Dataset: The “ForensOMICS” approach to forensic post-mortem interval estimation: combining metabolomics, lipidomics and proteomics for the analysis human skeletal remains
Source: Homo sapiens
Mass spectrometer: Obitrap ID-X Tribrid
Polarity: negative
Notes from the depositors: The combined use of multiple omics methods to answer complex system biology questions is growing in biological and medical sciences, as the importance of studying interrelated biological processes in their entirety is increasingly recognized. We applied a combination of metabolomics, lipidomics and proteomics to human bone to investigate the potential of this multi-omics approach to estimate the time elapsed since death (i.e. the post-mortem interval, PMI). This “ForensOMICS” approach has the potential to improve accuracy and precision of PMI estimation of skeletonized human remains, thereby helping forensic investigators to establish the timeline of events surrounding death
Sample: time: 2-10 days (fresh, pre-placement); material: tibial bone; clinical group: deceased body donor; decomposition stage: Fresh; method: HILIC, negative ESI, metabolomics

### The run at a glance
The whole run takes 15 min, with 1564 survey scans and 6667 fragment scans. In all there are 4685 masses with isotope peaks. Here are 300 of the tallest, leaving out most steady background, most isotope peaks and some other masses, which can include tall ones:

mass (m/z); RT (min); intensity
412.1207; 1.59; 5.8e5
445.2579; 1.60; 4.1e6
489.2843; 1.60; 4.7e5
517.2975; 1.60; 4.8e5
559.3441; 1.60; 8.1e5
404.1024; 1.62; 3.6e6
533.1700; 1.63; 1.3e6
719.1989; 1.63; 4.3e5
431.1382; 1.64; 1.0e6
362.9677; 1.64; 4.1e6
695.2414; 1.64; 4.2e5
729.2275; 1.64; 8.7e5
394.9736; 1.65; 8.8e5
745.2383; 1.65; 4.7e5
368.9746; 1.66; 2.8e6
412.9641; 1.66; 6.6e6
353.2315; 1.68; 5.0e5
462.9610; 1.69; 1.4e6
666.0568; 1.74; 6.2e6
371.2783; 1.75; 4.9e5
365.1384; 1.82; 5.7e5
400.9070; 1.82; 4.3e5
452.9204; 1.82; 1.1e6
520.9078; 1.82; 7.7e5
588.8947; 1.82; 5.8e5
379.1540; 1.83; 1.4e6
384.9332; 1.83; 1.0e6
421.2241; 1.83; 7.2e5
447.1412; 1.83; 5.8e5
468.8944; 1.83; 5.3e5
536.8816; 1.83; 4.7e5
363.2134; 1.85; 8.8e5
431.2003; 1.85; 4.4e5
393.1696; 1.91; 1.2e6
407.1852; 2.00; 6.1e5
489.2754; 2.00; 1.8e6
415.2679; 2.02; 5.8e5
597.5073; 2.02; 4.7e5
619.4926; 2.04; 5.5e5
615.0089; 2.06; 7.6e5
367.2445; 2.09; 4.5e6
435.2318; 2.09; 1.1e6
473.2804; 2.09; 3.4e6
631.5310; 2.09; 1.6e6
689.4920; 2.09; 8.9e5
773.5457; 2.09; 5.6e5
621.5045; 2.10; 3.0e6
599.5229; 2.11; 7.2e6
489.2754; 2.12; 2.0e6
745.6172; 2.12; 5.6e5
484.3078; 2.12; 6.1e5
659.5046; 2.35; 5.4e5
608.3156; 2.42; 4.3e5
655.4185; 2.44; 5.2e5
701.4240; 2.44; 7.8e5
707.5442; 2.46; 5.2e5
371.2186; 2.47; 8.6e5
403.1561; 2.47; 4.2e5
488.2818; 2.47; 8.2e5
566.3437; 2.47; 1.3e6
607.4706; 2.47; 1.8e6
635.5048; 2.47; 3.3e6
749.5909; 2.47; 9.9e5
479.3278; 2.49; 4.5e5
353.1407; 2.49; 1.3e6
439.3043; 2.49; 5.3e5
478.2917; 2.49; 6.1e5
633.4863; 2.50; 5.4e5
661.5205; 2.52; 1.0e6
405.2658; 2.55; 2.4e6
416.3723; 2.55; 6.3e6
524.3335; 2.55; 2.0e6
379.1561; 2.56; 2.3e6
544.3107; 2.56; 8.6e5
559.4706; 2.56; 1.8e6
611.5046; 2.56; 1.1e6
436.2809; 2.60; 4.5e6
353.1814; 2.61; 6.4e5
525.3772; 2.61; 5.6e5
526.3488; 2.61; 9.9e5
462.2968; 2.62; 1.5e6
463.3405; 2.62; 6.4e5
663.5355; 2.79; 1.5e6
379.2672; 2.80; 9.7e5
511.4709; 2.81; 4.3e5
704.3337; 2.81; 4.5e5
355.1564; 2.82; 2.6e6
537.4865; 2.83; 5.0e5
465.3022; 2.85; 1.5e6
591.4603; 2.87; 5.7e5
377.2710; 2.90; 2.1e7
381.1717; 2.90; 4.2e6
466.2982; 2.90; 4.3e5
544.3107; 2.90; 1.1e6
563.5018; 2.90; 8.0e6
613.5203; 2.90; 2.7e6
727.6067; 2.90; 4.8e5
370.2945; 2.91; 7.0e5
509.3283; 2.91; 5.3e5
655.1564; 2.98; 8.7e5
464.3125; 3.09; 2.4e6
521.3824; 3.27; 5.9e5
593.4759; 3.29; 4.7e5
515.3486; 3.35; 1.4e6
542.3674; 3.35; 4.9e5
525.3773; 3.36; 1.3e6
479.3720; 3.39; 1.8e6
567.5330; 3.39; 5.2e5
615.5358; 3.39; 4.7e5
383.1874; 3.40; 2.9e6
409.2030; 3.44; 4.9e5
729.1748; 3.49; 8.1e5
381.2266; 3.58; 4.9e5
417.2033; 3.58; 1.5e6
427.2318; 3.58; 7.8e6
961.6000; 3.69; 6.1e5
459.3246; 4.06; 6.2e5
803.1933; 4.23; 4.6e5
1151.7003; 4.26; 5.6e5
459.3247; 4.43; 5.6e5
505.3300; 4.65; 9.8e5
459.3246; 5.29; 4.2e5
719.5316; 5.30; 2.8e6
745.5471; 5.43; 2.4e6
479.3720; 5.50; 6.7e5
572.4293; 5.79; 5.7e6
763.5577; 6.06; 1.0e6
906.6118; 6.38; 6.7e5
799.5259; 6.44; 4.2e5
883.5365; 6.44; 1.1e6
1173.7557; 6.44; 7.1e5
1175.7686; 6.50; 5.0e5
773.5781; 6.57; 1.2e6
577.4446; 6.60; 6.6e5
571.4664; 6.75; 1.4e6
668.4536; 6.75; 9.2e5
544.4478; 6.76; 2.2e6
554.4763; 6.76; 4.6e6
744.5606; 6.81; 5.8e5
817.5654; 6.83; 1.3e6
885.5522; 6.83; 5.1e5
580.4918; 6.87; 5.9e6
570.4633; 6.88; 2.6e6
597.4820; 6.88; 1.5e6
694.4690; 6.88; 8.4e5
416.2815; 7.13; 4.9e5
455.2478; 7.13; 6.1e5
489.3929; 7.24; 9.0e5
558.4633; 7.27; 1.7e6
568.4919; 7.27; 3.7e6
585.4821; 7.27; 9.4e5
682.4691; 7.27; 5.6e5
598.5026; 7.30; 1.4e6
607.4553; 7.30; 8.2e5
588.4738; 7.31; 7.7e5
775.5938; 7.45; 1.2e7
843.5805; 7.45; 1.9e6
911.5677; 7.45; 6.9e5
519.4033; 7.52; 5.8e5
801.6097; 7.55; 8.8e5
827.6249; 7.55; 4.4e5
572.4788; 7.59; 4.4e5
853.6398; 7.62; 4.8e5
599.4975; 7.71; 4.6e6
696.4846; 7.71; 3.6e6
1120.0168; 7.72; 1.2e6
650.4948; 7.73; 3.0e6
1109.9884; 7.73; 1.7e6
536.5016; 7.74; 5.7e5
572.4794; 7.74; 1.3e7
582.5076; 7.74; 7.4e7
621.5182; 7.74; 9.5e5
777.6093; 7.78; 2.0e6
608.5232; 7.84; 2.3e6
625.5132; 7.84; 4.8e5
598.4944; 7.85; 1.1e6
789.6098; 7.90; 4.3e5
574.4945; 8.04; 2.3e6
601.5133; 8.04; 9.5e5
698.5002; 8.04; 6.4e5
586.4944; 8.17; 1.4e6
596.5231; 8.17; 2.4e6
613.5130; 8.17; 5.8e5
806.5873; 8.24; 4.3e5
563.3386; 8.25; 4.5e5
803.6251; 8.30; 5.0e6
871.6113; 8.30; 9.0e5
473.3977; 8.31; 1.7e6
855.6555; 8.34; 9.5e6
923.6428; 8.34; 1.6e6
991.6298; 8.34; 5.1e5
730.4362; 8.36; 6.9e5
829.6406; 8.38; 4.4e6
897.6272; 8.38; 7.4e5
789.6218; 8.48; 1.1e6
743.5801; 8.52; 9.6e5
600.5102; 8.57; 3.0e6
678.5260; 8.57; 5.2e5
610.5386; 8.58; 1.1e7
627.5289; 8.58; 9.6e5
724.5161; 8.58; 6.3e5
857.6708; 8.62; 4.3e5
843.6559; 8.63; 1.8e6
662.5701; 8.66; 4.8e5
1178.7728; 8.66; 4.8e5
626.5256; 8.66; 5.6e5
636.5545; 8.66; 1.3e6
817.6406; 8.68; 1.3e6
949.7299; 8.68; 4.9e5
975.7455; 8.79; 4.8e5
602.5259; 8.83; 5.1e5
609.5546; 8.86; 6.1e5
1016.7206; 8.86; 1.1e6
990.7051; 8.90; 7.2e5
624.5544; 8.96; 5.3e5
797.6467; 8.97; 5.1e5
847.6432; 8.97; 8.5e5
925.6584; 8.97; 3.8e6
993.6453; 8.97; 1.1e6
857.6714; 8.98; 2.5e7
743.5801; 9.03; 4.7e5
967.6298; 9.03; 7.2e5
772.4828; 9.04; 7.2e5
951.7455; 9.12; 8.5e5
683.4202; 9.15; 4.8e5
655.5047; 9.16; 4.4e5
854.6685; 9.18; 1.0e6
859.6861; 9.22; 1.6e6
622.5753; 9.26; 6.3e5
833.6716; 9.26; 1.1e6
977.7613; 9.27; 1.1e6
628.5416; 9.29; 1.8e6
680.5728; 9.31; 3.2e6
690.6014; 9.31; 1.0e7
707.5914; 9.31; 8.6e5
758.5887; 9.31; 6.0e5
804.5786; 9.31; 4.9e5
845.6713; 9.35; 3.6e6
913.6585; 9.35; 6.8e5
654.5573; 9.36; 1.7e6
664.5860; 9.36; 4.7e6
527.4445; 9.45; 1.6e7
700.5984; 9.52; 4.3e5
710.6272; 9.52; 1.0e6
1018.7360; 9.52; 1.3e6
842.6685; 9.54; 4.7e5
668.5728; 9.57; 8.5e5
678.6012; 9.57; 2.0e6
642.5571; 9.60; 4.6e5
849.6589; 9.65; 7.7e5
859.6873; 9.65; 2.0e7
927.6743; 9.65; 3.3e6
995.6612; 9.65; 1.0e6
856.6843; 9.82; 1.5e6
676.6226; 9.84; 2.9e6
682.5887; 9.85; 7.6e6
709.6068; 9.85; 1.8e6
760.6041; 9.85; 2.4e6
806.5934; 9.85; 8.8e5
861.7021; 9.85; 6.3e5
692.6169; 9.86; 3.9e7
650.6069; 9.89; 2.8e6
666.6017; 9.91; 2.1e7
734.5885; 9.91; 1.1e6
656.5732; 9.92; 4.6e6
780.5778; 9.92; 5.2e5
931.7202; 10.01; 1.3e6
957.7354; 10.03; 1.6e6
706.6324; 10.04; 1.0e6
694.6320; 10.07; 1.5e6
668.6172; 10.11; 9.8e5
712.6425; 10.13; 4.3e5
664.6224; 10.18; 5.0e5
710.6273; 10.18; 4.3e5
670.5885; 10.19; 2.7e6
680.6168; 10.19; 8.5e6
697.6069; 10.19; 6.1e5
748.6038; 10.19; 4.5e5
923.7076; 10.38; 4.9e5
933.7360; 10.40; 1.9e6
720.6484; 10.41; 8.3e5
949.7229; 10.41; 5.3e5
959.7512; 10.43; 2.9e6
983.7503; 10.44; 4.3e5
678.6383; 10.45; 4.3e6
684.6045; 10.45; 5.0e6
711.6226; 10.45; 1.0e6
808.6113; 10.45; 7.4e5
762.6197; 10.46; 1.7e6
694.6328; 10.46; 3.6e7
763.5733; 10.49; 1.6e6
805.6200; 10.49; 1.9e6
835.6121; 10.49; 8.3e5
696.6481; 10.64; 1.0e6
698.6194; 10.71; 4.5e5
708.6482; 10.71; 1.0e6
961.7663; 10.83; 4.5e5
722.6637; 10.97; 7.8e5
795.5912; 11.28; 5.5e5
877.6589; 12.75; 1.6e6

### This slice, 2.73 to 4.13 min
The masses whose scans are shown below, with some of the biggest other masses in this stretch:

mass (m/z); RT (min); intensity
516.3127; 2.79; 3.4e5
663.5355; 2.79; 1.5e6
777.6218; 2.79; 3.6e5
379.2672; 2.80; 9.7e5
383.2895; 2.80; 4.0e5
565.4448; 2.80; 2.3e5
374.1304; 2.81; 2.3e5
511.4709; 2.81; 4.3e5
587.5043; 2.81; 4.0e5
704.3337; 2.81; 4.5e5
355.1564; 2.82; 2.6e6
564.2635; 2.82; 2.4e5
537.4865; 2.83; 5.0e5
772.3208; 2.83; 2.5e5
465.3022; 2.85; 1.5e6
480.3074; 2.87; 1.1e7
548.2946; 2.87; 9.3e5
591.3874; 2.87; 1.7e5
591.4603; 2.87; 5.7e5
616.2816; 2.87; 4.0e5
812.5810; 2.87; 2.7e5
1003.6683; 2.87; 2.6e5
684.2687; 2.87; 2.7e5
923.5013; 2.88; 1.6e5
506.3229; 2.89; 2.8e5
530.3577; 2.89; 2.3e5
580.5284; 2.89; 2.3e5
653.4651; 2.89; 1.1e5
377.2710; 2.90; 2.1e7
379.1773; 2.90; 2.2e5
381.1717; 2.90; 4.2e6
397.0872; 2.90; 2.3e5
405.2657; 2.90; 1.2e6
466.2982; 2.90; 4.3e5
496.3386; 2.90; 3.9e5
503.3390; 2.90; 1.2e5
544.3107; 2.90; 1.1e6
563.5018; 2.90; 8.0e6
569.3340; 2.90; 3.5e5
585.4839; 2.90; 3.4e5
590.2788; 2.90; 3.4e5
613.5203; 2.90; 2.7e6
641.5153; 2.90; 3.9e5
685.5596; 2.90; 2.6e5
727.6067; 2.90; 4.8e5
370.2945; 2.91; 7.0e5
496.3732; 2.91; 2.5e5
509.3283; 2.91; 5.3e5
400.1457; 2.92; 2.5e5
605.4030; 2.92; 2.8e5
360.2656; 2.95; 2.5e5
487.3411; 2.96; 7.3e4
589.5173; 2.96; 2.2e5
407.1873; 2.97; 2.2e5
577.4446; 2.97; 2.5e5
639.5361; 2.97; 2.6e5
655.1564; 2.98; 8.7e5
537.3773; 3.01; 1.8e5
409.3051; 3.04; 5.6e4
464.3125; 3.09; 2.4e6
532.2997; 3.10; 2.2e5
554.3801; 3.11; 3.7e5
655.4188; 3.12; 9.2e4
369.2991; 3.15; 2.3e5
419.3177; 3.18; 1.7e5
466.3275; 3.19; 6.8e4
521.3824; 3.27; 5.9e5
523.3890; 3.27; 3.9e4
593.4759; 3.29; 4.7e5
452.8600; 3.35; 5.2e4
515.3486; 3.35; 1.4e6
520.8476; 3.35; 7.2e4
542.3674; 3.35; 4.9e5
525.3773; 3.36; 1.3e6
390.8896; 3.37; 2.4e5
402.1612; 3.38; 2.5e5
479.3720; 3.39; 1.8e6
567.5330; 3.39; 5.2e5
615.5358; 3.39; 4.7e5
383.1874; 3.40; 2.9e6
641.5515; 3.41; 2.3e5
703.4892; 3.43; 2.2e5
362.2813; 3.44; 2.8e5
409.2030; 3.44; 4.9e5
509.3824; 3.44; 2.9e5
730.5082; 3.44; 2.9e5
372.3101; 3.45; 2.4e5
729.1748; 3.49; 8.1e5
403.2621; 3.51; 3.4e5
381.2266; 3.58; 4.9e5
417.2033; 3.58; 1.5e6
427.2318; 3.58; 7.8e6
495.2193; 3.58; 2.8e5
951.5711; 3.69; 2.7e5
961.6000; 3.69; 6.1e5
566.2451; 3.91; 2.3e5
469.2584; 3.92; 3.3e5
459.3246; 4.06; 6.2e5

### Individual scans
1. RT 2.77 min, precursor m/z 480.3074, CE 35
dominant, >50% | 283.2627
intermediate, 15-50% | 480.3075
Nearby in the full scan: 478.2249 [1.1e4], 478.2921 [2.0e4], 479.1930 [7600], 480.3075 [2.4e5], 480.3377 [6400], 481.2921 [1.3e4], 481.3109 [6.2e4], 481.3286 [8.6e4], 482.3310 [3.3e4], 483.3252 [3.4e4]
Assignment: A weak lead: LPE 18:0, C23H48NO7P, [M-H]-.
Annotated peaks: 480.3075 C23H47NO7P- (precursor); 283.2627 C18H35O2-

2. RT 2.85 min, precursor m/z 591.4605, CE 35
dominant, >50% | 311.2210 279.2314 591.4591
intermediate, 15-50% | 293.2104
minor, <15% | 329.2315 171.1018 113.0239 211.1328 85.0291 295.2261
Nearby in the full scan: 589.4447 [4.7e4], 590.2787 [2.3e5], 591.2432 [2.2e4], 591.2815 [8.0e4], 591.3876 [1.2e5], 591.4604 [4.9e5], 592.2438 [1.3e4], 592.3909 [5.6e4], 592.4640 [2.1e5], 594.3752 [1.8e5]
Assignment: Composition C36H63O6-; not identified further.
Annotated peaks: 591.4591 C36H63O6- (precursor); 329.2315 C18H33O5-; 311.2210 C18H31O4-; 295.2261 C18H31O3-; 293.2104 C18H29O3-; 279.2314 C18H31O2-; 211.1328 C12H19O3-; 171.1018 C9H15O3-; 113.0239 C5H5O3-; 85.0291 C4H5O2-

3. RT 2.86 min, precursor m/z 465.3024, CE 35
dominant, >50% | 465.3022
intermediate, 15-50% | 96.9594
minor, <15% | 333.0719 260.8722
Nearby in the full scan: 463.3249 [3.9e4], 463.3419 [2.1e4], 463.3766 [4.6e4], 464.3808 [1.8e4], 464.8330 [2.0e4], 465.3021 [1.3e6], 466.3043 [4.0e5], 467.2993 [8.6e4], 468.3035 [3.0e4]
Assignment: Ion C27H45O4S-, likely [M-H]- of C27H46O4S; structure open. Likely class: Steroids and steroid derivatives.
Annotated peaks: 465.3022 C27H45O4S- (precursor); 96.9594 HO4S-
Candidates for C27H46O4S [M-H]-, with the chance of each: cholesterol sulfate, CC(C)CCCC(C)C1CCC2C3CC=C4CC(OS(=O)(=O)O)CCC4(C)C3CCC12C: 32%; CC(C)CCCC(C)C1CCC2C3CC=C4CCCC(OS(=O)(=O)O)C4(C)C3CCC12C: 8%; CC(CCC(C)(C)C)C1CCC2C3CC=C4CC(OS(=O)(=O)O)CCC4(C)C3CCC12C: 8%; CC(C)CCCC(C)C1CC2C3CC=C4CC(OS(=O)(=O)O)CCC4(C)C3CCC2(C)C1: 6%; CC(C)CCCC(C)C1CCC2C3CC=C4C(OS(=O)(=O)O)CCCC4(C)C3CCC12C: 3%; not listed: 43%

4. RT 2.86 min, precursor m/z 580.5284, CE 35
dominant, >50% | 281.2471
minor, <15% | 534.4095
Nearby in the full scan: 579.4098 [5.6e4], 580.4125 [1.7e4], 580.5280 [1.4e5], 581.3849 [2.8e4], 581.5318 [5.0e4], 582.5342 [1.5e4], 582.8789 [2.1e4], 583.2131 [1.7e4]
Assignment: Best ion formula, uncertain: C36H70NO4-.
Annotated peaks: 281.2471 C18H33O2-

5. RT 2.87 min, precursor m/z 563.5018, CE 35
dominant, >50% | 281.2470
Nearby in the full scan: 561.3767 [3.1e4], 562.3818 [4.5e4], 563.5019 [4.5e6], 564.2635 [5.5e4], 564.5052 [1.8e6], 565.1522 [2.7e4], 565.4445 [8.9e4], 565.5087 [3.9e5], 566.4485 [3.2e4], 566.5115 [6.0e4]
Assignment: Composition C36H67O4-; not identified further. This scan alone may not settle the call.
Annotated peaks: 281.2470 C18H33O2-

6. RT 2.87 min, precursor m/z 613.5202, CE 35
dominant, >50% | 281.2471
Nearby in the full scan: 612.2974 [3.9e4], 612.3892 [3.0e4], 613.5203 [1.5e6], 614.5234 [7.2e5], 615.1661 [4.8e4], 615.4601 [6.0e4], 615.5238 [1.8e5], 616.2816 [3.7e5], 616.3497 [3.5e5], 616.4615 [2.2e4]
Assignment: Best ion formula, uncertain: C40H69O4-. This scan alone may not settle the call.
Annotated peaks: 281.2471 C18H33O2-

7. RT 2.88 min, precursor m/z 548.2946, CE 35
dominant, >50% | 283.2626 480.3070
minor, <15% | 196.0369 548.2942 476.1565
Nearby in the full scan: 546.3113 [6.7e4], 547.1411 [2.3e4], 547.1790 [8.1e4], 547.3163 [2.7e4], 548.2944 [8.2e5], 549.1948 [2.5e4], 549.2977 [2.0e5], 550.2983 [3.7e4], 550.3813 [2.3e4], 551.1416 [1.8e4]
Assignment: Appears at about the same time as scan 1, and together they fit one molecule, C23H48NO7P, as [M-H]- there and [M-H+HCOONa]- here. A weak lead: LPE 18:0, C23H48NO7P, [M-H+HCOONa]-. Another ion of the same compound would help confirm this.
Annotated peaks: 548.2942 C24H48NNaO9P- (precursor); 283.2626 C18H35O2-

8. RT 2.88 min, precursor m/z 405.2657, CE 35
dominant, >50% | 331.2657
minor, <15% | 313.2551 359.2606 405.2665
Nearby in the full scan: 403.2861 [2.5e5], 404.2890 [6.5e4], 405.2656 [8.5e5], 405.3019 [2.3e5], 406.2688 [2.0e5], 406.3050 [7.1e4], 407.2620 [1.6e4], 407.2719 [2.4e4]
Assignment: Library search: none. Tentative formulas, best first: C24H37O5-, score 0.76; C21H41O5S-, score 0.09. If C24H37O5-: assigned product ions: 359.2606 C23H35O3-, 331.2657 C22H35O2-, 313.2551 C22H33O-. Mass differences fit C2H2O3 to 331.2657.

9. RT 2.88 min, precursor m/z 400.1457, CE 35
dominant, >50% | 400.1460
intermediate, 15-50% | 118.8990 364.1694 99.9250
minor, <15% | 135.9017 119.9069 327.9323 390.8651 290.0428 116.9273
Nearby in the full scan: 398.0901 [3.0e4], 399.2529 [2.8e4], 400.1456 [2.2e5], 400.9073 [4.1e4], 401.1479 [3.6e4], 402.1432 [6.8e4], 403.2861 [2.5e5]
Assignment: Reads as chromium adduct ion (CrC18H33O4Cl-).

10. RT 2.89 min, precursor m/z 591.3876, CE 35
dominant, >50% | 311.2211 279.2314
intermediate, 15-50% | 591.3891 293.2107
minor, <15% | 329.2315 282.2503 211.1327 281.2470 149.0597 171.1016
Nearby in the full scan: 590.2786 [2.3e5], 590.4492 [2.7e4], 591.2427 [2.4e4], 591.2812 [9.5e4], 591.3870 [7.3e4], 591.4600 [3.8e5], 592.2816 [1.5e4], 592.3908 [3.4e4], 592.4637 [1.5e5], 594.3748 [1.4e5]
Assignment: Ion C34H55O8-, likely [M-H]- of C34H56O8; structure open. This scan alone may not settle the call. The spectrum may be mixed.
Annotated peaks: 591.3891 C34H55O8- (precursor); 329.2315 C18H33O5-; 311.2211 C18H31O4-; 293.2107 C18H29O3-; 281.2470 C18H33O2-; 279.2314 C18H31O2-; 211.1327 C12H19O3-; 171.1016 C9H15O3-; 149.0597 C9H9O2-

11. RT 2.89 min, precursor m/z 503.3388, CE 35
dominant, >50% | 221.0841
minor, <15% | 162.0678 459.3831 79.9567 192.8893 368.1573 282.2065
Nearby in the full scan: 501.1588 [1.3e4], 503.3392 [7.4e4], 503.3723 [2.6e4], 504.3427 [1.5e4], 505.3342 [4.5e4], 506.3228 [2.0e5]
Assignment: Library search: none. Tentative formulas, best first: C30H48ClN2O2-, score 0.17.

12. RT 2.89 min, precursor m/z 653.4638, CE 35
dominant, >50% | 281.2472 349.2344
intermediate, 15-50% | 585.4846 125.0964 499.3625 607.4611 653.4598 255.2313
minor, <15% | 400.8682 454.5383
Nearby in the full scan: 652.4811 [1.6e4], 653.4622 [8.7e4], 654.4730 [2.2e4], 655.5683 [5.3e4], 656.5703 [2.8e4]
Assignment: Composition C37H65O9-; not identified further. This scan alone may not settle the call.
Annotated peaks: 653.4598 C37H65O9- (precursor); 607.4611 C36H63O7- loss of CH2O2; 499.3625 C28H51O7-; 349.2344 C21H33O4-; 281.2472 C18H33O2-; 255.2313 C16H31O2-; 125.0964 C8H13O-

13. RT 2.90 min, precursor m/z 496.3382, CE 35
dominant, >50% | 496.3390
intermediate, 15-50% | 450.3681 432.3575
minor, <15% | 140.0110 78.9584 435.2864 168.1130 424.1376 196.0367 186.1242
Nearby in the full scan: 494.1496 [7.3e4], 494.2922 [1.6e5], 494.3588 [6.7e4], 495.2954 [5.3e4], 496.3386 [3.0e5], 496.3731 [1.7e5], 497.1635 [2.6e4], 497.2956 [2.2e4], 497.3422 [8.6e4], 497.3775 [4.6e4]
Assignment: Ion C24H51NO7P-, likely [M-H]- of C24H52NO7P; structure open.

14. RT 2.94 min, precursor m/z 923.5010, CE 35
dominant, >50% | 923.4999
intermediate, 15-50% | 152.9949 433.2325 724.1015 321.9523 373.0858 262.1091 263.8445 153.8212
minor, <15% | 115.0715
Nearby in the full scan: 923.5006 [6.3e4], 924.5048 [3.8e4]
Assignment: DLCL 36:4, CCCCCC=CC=CCCCCCCCCC(=O)OCC(O)COP(=O)(O)OCC(O)COP(=O)(O)OCC(O)COC(=O)CCCCCCCCC=CC=CCCCCC or a close isomer (C45H82O15P2, [M-H]-). Likely class: Glycerophospholipids. This scan alone may not settle the call.
Annotated peaks: 923.4999 C45H81O15P2- (precursor); 152.9949 C3H6O5P-
Candidates for C45H82O15P2 [M-H]-, with the chance of each: DLCL 36:4, CCCCCC=CC=CCCCCCCCCC(=O)OCC(O)COP(=O)(O)OCC(O)COP(=O)(O)OCC(O)COC(=O)CCCCCCCCC=CC=CCCCCC: 38%; not listed: 62%

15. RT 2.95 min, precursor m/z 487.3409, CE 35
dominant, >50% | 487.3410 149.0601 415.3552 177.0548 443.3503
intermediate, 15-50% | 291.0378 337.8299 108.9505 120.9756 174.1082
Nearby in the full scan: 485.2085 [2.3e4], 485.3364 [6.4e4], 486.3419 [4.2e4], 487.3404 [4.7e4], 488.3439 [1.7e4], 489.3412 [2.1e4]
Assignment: Ion C30H47O5-, likely [M-H]- of C30H48O5; structure open.
Annotated peaks: 487.3410 C30H47O5- (precursor); 443.3503 C29H47O3- loss of CO2; 415.3552 C28H47O2- loss of C2O3; 177.0548 C10H9O3-; 149.0601 C9H9O2-

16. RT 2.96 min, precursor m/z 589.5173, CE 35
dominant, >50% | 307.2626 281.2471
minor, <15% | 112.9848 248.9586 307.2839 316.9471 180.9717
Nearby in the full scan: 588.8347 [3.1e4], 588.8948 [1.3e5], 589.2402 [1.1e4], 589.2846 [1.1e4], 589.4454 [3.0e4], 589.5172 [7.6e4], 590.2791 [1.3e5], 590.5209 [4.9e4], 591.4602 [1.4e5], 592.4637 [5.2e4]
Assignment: Composition C38H69O4-; not identified further. Likely class: Fatty Acyls.
Annotated peaks: 307.2626 C20H35O2-; 281.2471 C18H33O2-

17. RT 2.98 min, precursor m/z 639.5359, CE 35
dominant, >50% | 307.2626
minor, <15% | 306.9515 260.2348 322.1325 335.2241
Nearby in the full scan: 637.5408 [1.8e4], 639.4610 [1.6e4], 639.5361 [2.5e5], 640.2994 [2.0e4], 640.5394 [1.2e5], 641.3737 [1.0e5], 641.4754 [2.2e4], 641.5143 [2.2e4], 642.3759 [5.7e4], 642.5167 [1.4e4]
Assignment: Best ion formula, uncertain: C42H71O4-.
Annotated peaks: 307.2626 C20H35O2-

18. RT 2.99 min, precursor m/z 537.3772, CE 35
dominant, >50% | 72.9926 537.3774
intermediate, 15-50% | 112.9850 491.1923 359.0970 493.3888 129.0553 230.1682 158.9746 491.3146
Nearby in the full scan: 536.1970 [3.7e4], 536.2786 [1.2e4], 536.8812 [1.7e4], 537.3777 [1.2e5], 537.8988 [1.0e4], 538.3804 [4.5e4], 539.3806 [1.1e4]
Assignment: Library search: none. No confident formula. Mass differences fit CO2 to 493.3888.

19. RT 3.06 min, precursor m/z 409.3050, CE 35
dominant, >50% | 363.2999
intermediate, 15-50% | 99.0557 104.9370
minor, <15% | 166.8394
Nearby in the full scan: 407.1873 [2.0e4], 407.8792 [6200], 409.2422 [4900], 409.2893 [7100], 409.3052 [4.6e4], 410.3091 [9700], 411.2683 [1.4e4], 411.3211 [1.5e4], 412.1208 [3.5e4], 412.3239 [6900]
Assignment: Best ion formula, uncertain: C23H41N2O4-.
Annotated peaks: 363.2999 C22H39N2O2- loss of CH2O2; 99.0557 C4H7N2O-

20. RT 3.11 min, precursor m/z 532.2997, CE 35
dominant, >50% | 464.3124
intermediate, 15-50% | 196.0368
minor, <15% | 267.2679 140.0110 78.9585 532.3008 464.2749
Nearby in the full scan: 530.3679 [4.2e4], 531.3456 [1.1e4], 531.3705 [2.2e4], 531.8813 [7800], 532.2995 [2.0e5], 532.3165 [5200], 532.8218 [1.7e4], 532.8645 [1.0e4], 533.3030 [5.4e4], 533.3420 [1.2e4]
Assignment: A weak lead: LPE O-18:1, C23H48NO6P, [M-H+HCOONa]-. Another ion of the same compound would help confirm this.
Annotated peaks: 532.3008 C24H48NNaO8P- (precursor); 267.2679 C18H35O-; 78.9585 O3P-

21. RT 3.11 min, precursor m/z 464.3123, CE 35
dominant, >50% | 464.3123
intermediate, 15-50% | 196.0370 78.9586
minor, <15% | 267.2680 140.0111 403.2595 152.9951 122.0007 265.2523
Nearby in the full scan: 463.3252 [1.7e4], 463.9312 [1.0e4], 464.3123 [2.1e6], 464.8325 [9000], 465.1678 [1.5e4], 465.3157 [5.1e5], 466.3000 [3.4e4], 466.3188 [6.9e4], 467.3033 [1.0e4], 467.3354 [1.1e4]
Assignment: Comes out with scan 20, and the two masses fit one molecule, C23H48NO6P, as [M-H+HCOONa]- there and [M-H]- here. So this ion is probably C23H47NO6P-.
Annotated peaks: 464.3123 C23H47NO6P- (precursor); 403.2595 C21H40O5P- loss of C2H7NO; 267.2680 C18H35O-; 196.0370 C5H11NO5P-; 152.9951 C3H6O5P-; 140.0111 C2H7NO4P-; 122.0007 C2H5NO3P-; 78.9586 O3P-

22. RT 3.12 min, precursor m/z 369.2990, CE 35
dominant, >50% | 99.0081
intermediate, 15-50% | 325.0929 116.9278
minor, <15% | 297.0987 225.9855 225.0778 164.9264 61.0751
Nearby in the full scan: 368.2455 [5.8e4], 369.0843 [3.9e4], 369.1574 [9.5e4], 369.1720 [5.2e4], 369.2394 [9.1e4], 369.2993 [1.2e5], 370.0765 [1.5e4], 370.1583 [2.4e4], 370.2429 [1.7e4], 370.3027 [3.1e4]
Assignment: Ion C22H41O4-, likely [M-H]- of C22H42O4; structure open. The spectrum may be mixed.
Annotated peaks: 99.0081 C4H3O3-
Candidates for C22H42O4 [M-H]-, with the chance of each: 4-octadecoxy-4-oxobutanoic acid, CCCCCCCCCCCCCCCCCCOC(=O)CCC(=O)O: 42%; 4-(16-methylheptadecoxy)-4-oxobutanoic acid, CC(C)CCCCCCCCCCCCCCCOC(=O)CCC(=O)O: 12%; not listed: 46%

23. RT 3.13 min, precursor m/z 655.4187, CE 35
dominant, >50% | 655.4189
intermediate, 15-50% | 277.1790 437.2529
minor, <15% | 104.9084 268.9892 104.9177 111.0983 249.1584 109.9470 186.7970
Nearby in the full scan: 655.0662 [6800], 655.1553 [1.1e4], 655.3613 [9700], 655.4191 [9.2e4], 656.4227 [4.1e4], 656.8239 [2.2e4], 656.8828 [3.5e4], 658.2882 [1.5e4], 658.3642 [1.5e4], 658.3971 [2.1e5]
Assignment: Likely CC(C)(C)c1cc(CCC(=O)OCC(CO)(CO)COC(=O)CCc2cc(C(C)(C)C)c(O)c(C(C)(C)C)c2)cc(C(C)(C)C)c1O (C39H60O8, [M-H]-).

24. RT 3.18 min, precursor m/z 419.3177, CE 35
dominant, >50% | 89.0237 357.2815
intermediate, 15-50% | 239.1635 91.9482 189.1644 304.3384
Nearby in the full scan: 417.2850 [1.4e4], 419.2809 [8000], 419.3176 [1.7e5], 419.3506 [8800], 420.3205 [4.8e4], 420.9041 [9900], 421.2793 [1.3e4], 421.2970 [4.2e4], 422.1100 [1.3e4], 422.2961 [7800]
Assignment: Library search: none. Tentative formulas, best first: C26H43O4-, score 0.78. Top candidate: [M-H]- of C26H44O4. If C26H43O4-: peaks explained: 357.2815 C24H37O2-, 239.1635 C14H23O3-, 189.1644 C14H21-, 89.0237 C3H5O3-.

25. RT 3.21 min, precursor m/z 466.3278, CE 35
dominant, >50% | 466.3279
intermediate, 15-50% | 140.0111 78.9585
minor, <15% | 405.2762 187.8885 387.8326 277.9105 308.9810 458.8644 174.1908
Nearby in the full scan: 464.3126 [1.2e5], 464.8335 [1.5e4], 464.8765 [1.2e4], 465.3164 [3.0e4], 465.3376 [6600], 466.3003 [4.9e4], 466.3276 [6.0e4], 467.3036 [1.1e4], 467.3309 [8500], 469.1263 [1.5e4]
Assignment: Best ion formula, uncertain: C23H49NO6P-.
Annotated peaks: 466.3279 C23H49NO6P- (precursor); 405.2762 C21H42O5P- loss of C2H7NO; 140.0111 C2H7NO4P-; 78.9585 O3P-

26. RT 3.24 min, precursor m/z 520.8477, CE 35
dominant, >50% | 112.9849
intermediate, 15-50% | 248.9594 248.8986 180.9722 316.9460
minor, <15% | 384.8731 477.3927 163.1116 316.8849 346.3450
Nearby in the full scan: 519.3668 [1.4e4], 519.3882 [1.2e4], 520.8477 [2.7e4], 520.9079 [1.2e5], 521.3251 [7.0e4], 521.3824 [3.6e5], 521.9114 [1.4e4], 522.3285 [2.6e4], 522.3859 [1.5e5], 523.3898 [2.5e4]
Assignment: Likely inorganic or metal-containing ion. The spectrum may be mixed.

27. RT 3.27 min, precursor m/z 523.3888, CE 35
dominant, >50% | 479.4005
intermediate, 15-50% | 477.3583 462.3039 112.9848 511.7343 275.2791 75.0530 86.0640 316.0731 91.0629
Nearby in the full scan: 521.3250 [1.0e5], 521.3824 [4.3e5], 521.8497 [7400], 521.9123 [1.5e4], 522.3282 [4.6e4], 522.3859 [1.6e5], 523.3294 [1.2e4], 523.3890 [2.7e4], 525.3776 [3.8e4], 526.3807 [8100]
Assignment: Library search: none. No confident formula. Mass differences fit CO2 to 479.4005.

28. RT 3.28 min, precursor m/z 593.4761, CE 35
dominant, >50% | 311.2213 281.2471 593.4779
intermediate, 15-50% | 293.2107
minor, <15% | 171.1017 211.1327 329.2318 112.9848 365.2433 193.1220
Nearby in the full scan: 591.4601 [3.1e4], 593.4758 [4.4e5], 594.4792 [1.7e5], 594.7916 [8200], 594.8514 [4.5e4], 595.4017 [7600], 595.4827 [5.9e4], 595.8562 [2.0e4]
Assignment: Composition C36H65O6-; not identified further.
Annotated peaks: 593.4779 C36H65O6- (precursor); 329.2318 C18H33O5-; 311.2213 C18H31O4-; 293.2107 C18H29O3-; 281.2471 C18H33O2-; 211.1327 C12H19O3-; 171.1017 C9H15O3-

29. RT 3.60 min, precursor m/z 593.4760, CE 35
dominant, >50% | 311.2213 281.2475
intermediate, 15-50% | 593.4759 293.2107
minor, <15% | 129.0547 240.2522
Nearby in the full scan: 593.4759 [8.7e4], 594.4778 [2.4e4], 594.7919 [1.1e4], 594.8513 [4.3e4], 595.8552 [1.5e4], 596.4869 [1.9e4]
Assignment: Best ion formula, uncertain: C36H65O6-.
Annotated peaks: 593.4759 C36H65O6- (precursor); 311.2213 C18H31O4-; 293.2107 C18H29O3-; 281.2475 C18H33O2-; 129.0547 C6H9O3-

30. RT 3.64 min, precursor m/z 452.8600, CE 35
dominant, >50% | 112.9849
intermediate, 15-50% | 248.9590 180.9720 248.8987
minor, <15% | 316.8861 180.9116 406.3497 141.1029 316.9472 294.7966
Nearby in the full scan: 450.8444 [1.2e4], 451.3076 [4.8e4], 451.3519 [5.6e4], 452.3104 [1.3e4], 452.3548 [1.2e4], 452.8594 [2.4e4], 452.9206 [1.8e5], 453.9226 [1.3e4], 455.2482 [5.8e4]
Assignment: Likely inorganic or metal-containing ion. The spectrum may be mixed.

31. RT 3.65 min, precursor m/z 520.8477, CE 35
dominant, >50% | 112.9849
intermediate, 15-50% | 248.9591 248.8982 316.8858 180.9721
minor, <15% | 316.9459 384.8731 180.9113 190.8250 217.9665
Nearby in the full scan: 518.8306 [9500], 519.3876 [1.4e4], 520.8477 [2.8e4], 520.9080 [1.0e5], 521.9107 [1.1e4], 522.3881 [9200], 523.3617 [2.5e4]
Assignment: Likely inorganic or metal-containing ion. The spectrum may be mixed.

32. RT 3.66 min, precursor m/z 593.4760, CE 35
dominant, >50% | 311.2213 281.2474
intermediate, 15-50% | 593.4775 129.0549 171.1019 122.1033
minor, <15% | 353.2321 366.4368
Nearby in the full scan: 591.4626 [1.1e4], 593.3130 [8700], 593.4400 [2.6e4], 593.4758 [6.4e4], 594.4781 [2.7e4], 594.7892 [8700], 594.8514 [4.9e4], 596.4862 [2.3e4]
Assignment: Best ion formula, uncertain: C36H65O6-.
Annotated peaks: 593.4775 C36H65O6- (precursor); 353.2321 C20H33O5-; 311.2213 C18H31O4-; 281.2474 C18H33O2-; 171.1019 C9H15O3-; 129.0549 C6H9O3-

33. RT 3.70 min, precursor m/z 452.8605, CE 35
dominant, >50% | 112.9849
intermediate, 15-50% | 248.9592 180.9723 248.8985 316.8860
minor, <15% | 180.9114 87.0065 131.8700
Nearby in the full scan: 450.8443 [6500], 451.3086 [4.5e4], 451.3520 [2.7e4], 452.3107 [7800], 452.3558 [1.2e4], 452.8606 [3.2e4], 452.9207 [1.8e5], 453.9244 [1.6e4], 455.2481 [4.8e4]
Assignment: Likely inorganic or metal-containing ion. The spectrum may be mixed.

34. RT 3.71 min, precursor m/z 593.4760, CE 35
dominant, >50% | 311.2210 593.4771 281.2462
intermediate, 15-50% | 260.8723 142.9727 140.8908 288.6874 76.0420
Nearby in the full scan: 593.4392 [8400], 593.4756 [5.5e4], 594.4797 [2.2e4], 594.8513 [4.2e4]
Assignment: Best ion formula, uncertain: C36H65O6-.
Annotated peaks: 593.4771 C36H65O6- (precursor); 311.2210 C18H31O4-; 281.2462 C18H33O2-

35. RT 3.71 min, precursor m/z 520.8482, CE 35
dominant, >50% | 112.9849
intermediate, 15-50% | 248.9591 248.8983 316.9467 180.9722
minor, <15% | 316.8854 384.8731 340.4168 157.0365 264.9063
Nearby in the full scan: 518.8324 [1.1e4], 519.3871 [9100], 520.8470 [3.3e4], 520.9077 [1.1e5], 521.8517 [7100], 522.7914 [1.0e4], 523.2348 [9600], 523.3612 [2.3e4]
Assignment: Likely inorganic or metal-containing ion. The spectrum may be mixed.

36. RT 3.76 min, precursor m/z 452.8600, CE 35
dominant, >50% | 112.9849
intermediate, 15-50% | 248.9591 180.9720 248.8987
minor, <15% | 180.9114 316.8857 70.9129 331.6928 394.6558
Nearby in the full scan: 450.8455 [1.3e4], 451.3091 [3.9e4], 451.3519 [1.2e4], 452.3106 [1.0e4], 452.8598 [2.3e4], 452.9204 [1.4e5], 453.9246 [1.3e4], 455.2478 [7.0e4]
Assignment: Likely inorganic or metal-containing ion. The spectrum may be mixed.

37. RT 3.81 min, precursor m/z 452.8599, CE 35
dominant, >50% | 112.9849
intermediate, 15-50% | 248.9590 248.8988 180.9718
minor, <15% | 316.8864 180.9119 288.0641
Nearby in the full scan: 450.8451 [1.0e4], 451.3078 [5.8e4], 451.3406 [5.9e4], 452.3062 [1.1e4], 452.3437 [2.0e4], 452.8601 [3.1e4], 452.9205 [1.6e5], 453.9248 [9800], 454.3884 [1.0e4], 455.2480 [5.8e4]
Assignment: Likely inorganic or metal-containing ion. The spectrum may be mixed.

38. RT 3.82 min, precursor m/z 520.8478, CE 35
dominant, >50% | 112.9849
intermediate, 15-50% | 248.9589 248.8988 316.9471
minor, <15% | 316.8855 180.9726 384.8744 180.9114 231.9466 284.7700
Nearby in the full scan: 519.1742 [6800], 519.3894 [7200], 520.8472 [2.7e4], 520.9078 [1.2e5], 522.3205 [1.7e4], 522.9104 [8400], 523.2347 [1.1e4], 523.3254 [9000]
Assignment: Likely inorganic or metal-containing ion. The spectrum may be mixed.

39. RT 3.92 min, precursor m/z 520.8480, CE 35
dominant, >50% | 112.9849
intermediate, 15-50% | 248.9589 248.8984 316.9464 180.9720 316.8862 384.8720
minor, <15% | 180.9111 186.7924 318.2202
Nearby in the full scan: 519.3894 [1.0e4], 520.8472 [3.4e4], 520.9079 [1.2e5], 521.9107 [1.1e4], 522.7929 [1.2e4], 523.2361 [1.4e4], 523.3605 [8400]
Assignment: Likely inorganic or metal-containing ion. The spectrum may be mixed.

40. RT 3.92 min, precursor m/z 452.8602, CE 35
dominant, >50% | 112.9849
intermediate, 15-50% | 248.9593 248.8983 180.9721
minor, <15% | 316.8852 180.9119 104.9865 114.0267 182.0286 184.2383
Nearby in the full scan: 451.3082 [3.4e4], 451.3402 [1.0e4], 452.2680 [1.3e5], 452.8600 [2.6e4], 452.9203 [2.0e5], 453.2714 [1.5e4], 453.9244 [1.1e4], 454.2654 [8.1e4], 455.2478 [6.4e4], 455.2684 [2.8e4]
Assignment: Likely inorganic or metal-containing ion. The spectrum may be mixed.

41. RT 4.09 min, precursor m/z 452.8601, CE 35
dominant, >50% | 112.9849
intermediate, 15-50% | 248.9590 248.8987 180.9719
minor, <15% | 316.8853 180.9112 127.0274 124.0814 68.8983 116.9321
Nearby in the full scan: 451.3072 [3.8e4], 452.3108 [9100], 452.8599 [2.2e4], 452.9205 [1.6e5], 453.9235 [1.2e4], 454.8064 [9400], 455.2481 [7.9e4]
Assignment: Likely inorganic or metal-containing ion. The spectrum may be mixed.

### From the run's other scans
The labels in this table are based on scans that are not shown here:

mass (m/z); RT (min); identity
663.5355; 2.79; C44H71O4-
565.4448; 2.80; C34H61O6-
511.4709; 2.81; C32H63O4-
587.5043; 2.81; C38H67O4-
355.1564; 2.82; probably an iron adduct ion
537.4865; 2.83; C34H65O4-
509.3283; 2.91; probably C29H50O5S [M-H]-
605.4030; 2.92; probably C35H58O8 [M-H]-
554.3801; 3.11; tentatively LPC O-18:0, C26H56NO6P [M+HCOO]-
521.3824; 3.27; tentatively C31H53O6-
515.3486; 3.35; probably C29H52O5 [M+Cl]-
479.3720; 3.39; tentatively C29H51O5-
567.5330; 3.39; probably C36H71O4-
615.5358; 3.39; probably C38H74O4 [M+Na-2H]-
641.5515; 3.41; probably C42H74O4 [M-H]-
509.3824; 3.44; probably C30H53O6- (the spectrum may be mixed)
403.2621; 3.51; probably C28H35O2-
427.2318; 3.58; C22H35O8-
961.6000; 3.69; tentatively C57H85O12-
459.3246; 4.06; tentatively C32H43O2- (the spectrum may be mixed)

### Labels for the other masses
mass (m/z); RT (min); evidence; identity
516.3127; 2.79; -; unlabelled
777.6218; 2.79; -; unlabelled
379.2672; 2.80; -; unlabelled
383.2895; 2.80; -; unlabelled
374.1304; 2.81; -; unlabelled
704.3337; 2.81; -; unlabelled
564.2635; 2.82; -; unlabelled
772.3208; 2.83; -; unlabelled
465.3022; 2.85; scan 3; probably C27H46O4S [M-H]-
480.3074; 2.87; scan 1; tentatively LPE 18:0, C23H48NO7P [M-H]-
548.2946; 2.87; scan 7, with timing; probably [M-H+HCOONa]- of the molecule that gives 480.3074 (tentatively LPE 18:0)
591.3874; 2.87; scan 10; probably C34H56O8 [M-H]- (the spectrum may be mixed)
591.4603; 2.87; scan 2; C36H63O6-
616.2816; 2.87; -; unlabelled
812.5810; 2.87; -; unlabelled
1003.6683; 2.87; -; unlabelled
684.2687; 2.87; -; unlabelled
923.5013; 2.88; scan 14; likely DLCL 36:4 or an isomer, C45H82O15P2 [M-H]-
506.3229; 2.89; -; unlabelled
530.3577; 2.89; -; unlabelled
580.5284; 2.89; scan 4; tentatively C36H70NO4-
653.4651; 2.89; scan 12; probably C37H65O9-
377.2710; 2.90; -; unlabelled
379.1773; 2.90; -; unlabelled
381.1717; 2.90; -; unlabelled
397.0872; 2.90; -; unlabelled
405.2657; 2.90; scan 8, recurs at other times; unlabelled (perhaps background, or a peak's tail)
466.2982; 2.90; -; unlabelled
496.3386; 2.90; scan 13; probably C24H52NO7P [M-H]-
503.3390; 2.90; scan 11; unlabelled
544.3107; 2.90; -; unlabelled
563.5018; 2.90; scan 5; probably C36H67O4-
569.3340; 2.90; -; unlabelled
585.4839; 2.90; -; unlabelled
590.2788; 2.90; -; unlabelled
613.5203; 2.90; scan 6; tentatively C40H69O4-
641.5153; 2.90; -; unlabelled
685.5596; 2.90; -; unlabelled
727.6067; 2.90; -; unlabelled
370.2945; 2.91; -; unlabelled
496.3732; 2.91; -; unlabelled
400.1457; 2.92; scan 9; probably a chromium adduct ion
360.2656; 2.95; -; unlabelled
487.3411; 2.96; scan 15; probably C30H48O5 [M-H]-
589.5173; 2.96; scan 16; C38H69O4-
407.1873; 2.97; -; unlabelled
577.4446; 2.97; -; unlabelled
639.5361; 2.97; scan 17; tentatively C42H71O4-
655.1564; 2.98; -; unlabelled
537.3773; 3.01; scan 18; unlabelled
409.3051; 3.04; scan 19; tentatively C23H41N2O4-
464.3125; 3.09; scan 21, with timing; probably [M-H]- of the molecule that gives 532.2997 (tentatively LPE O-18:1)
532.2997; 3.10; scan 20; tentatively LPE O-18:1, C23H48NO6P [M-H+HCOONa]-
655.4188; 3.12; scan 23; likely CC(C)(C)c1cc(CCC(=O)OCC(CO)(CO)COC(=O)CCc2cc(C(C)(C)C)c(O)c(C(C)(C)C)c2)cc(C(C)(C)C)c1O, C39H60O8 [M-H]-, usually a lab contaminant
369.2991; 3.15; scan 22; probably C22H42O4 [M-H]- (the spectrum may be mixed)
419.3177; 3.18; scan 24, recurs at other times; unlabelled (perhaps background, or a peak's tail)
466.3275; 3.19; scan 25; tentatively C23H49NO6P-
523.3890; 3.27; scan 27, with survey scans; probably an isotope peak of 521.3824
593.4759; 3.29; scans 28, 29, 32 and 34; C36H65O6-
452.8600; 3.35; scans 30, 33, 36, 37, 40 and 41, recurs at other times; probably an inorganic or metal-containing ion (perhaps background, or a peak's tail)
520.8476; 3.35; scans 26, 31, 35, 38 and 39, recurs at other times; probably an inorganic or metal-containing ion (perhaps background, or a peak's tail)
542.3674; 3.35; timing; probably [M+NO3]- of the molecule that gives 515.3486 (C29H52O5)
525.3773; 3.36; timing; probably [M+HCOO]- of the molecule that gives 515.3486 (C29H52O5)
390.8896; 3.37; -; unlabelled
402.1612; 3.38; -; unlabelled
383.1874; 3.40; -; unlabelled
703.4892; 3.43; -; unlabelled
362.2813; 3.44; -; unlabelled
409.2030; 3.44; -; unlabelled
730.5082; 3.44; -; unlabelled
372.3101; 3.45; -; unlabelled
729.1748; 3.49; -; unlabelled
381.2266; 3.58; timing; probably [M-H]- of the molecule that gives 427.2318 (C21H34O6)
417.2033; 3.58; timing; probably [M+Cl]- of the molecule that gives 427.2318 (C21H34O6)
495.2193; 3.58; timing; probably [M+HCOO+HCOONa]- of the molecule that gives 427.2318 (C21H34O6)
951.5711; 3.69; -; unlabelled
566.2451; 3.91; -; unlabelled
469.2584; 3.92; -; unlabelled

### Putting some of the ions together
- At 2.87 min, 2 masses probably come from one molecule, tentatively LPE 18:0 (C23H48NO7P): 480.3074 [M-H]- and 548.2946 [M-H+HCOONa]-.
- At 3.10 min, 2 masses probably come from one molecule, tentatively LPE O-18:1 (C23H48NO6P): 532.2997 [M-H+HCOONa]- and 464.3125 [M-H]-.
- At 3.35 min, 3 masses probably come from one molecule, C29H52O5: 515.3486 [M+Cl]-, 525.3773 [M+HCOO]- and 542.3674 [M+NO3]-.
- At 3.58 min, 4 masses probably come from one molecule, C21H34O6: 427.2318 [M+HCOO]-, 381.2266 [M-H]-, 417.2033 [M+Cl]- and 495.2193 [M+HCOO+HCOONa]-.